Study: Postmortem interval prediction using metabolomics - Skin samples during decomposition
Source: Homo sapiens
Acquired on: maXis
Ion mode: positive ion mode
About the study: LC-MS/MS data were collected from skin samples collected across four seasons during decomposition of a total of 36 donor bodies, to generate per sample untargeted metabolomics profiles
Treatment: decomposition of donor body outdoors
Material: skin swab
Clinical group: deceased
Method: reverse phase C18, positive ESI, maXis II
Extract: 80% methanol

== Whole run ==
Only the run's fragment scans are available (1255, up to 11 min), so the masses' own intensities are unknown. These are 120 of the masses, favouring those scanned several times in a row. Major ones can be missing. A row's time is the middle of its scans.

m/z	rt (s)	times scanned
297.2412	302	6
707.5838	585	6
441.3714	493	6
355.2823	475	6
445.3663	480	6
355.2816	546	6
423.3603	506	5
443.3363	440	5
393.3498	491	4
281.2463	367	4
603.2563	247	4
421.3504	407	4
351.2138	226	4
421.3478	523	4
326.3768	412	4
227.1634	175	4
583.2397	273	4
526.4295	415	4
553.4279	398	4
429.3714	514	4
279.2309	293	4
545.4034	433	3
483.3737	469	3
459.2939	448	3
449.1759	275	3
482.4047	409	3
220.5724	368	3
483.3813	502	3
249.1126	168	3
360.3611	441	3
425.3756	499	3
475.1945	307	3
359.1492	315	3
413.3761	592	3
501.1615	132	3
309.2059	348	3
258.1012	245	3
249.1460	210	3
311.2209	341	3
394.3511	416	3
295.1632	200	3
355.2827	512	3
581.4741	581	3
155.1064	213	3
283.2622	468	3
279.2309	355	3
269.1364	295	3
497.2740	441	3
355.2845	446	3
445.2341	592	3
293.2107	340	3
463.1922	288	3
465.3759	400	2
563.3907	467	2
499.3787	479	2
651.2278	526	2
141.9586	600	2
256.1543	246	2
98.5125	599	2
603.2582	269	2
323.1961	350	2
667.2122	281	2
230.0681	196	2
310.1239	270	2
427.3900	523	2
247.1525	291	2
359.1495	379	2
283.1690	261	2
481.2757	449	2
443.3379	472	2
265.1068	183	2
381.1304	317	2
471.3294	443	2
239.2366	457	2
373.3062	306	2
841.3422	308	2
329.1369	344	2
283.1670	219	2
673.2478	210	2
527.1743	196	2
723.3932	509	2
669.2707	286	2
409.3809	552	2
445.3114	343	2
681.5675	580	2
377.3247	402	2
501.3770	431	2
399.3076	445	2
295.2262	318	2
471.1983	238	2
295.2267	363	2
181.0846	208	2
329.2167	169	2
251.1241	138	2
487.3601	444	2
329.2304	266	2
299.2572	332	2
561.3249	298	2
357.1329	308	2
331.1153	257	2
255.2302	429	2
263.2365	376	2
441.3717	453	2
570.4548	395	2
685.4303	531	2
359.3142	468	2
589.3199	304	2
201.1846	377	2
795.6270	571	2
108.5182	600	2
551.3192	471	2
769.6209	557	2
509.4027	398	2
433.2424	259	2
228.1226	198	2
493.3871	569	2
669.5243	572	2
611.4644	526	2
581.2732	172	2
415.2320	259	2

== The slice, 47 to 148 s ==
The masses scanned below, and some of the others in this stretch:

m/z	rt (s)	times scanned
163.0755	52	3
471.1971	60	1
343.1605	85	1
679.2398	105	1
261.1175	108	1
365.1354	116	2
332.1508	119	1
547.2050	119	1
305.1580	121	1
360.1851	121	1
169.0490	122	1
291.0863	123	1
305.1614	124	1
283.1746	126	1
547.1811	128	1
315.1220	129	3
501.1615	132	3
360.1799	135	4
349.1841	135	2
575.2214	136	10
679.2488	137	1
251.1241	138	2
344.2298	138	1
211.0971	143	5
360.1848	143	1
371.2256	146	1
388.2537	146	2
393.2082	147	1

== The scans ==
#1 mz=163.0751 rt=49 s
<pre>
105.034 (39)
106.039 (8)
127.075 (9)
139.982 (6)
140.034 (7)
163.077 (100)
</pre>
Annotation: Composition C10H11O2+; not identified further. May be an in-source fragment.

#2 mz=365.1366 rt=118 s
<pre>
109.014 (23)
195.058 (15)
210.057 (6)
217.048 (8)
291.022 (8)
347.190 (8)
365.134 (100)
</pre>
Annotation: Composition C20H22NaO5+; not identified further. Another ion of the same compound would help confirm this.

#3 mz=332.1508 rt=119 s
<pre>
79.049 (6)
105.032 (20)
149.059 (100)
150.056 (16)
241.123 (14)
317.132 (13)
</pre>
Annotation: Fragment formulas: 241.123 C16H17O2+, 150.056 C8H8NO2+, 149.059 C9H9O2+. [M+NH4]+ of C18H18O5, probably Diethylene glycol dibenzoate, O=C(OCCOCCOC(=O)c1ccccc1)c1ccccc1.
Possible structures for C18H18O5 [M+NH4]+ (probability): 82% Diethylene glycol dibenzoate, O=C(OCCOCCOC(=O)c1ccccc1)c1ccccc1; 18% none of these

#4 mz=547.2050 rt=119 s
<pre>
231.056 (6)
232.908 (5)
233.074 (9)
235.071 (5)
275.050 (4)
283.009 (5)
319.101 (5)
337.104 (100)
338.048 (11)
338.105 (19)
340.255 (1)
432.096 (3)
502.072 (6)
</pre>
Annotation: Formula candidates: C28H32N2NaO8+ 0.09.

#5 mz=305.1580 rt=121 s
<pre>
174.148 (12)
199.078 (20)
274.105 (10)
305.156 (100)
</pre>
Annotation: Composition C12H26NaO7+; not identified further. Another ion of the same compound would help confirm this.

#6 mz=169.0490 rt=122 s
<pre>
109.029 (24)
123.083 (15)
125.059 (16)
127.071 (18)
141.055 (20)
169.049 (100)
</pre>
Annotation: Mass differences fit CO to 141.055, CO2 to 125.059, C2H4O2 to 109.029. Peaks explained: 141.055 C7H9O3+, 125.059 C7H9O2+, 109.029 C6H5O2+. Likely formula C8H8O4 ([M+H]+, ion C8H9O4+).
Possible structures for C8H8O4 [M+H]+ (probability): 16% methyl 3-methyl-2,5-dioxocyclopent-3-ene-1-carboxylate, COC(=O)C1C(=O)C=C(C)C1=O; 6% (2-hydroxy-3-methoxyphenyl) formate, COc1cccc(OC=O)c1O; 6% (2-formyl-4-oxocyclopent-2-en-1-yl) acetate, CC(=O)OC1CC(=O)C=C1C=O; 72% none of these

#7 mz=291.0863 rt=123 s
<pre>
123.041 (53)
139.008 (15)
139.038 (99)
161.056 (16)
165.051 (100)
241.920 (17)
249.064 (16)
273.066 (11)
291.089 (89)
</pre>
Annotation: Composition C15H15O6+; not identified further. A better scan would help confirm this. Much of the strong signal is not assigned to this ion.

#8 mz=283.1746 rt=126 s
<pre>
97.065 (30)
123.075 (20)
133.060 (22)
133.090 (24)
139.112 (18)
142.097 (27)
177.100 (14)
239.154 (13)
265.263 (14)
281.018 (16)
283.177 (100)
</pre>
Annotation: Ion formula probably C12H27O7+. A better scan would help confirm this.

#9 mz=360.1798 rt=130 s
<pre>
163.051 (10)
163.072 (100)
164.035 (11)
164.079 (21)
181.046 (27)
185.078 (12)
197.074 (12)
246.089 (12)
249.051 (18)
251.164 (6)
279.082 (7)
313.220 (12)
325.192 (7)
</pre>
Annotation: Ion formula probably C20H26NO5+. A better scan would help confirm this. Much of the strong signal is not assigned to this ion.

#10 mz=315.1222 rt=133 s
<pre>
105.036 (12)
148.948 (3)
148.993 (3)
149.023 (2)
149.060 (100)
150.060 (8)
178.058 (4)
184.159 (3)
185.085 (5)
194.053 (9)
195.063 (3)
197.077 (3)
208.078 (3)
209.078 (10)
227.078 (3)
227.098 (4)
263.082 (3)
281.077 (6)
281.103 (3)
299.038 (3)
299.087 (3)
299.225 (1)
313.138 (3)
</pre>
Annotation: [M+H]+ of C18H18O5; best candidate, uncertain: Diethylene glycol dibenzoate, O=C(OCCOCCOC(=O)c1ccccc1)c1ccccc1.
Possible structures for C18H18O5 [M+H]+ (probability): 56% Diethylene glycol dibenzoate, O=C(OCCOCCOC(=O)c1ccccc1)c1ccccc1; 44% none of these

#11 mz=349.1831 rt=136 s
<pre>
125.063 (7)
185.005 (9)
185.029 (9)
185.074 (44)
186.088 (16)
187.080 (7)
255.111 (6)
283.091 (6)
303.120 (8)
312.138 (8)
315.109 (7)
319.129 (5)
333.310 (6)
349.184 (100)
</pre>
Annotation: Ion formula probably C14H30NaO8+. Another ion of the same compound would help confirm this.

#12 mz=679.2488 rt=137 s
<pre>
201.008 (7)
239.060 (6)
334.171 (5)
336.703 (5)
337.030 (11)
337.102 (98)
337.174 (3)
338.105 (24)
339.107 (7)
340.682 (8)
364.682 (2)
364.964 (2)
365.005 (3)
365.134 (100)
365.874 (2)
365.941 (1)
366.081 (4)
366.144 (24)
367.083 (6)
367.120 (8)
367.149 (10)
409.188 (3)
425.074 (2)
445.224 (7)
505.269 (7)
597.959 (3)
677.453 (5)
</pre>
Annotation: Ion formula probably C35H35N8O5S+. A better scan would help confirm this.
Possible structures for C35H34N8O5S [M+H]+ (probability): 21% [C-]#[N+]C(=Cc1cc2c(s1)-c1ccc(N(C)CCOC(=O)NCc3ccc(COc4nc(N)nc5nc[nH]c45)cc3)cc1C2(C)C)C(=O)OC; 6% COC(=O)C(C#N)=Cc1cc2c(s1)-c1ccc(N(C)CCOC(=O)NCc3ccc(COc4nc(N)nc5nc[nH]c45)cc3)cc1C2(C)C; 73% none of these

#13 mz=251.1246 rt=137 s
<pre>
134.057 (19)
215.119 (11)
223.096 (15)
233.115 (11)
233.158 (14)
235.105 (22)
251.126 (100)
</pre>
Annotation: Mass differences fit H2O to 233.115. Ion formula probably C12H20NaO4+. Another ion of the same compound would help confirm this.

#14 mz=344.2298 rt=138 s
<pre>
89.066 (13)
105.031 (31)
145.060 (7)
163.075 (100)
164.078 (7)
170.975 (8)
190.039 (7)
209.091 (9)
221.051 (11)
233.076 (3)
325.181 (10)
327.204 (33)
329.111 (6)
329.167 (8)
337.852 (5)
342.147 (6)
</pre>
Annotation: Mass differences fit NH3 to 327.204. [M+NH4]+ of C14H30O8, probably heptaethylene glycol, OCCOCCOCCOCCOCCOCCOCCO. Likely class: Organooxygen compounds. A better scan would help confirm this.
Possible structures for C14H30O8 [M+NH4]+ (probability): 84% heptaethylene glycol, OCCOCCOCCOCCOCCOCCOCCO; 16% none of these

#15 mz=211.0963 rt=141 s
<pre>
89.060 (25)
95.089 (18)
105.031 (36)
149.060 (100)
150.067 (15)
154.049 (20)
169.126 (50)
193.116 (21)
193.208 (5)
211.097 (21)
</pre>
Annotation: Fragment formulas: 149.060 C9H9O2+, 89.060 C4H9O2+. [M+H]+ of C11H14O4; best candidate, uncertain: 2-(2-Hydroxyethoxy)ethyl benzoate, O=C(OCCOCCO)c1ccccc1.

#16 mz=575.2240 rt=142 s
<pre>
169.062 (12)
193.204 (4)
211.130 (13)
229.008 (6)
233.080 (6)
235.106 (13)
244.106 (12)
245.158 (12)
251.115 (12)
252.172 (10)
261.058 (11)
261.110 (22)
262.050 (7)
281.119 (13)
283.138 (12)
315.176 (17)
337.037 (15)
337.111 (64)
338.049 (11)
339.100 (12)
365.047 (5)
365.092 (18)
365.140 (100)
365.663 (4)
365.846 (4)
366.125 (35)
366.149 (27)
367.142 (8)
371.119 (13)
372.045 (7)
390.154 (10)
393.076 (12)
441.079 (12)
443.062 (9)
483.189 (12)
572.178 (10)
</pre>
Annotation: Likely formula C31H36O9 ([M+Na]+, ion C31H36NaO9+). A better scan would help confirm this.

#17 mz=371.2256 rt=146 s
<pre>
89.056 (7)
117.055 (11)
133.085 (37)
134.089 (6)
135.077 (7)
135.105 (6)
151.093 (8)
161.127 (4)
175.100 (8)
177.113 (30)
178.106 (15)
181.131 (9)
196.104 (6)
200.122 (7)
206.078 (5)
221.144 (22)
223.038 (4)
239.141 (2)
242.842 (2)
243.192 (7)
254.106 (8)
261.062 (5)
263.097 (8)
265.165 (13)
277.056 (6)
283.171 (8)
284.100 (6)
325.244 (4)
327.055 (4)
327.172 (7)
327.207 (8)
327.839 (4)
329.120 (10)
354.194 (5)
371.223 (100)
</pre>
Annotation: Fragment formulas: 177.113 C8H17O4+, 133.085 C6H13O3+. Composition C16H35O9+; not identified further.

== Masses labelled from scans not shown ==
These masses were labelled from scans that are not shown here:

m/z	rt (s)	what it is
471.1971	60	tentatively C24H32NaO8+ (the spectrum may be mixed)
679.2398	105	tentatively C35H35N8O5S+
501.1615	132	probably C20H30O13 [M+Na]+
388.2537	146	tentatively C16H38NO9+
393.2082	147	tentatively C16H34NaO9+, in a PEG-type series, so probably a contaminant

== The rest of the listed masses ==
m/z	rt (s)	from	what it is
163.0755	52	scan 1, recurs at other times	C10H11O2+ (perhaps background, or a peak's tail)
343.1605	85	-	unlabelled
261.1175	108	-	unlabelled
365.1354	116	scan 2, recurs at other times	probably C20H22NaO5+ (perhaps background, or a peak's tail)
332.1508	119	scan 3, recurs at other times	likely Diethylene glycol dibenzoate, C18H18O5 [M+NH4]+, usually a lab contaminant (perhaps background, or a peak's tail)
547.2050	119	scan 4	unlabelled
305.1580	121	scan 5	probably C12H26NaO7+, in a PEG-type series, so probably a contaminant
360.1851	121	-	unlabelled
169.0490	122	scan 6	probably C8H8O4 [M+H]+
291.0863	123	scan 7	probably C15H15O6+ (the spectrum may be mixed)
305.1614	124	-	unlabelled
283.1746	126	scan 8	tentatively C12H27O7+
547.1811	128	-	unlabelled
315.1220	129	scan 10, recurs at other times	tentatively Diethylene glycol dibenzoate, C18H18O5 [M+H]+, usually a lab contaminant (perhaps background, or a peak's tail)
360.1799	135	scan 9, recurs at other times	tentatively C20H26NO5+ (the spectrum may be mixed) (perhaps background, or a peak's tail)
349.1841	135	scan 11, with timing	probably [M+Na]+ of the molecule that gives 344.2298 (likely heptaethylene glycol), usually a lab contaminant
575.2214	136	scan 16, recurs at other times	probably C31H36O9 [M+Na]+ (perhaps background, or a peak's tail)
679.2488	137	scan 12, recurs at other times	tentatively C35H35N8O5S+ (perhaps background, or a peak's tail)
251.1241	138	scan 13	tentatively C12H20NaO4+
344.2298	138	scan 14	likely heptaethylene glycol, C14H30O8 [M+NH4]+, usually a lab contaminant
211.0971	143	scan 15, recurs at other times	tentatively 2-(2-Hydroxyethoxy)ethyl benzoate, C11H14O4 [M+H]+, usually a lab contaminant (perhaps background, or a peak's tail)
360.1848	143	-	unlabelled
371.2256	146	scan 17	probably C16H35O9+, in a PEG-type series, so probably a contaminant

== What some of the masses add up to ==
- At 138 s, 2 masses probably come from one molecule, likely heptaethylene glycol (C14H30O8), usually a lab contaminant: 344.2298 [M+NH4]+ and 349.1841 [M+Na]+.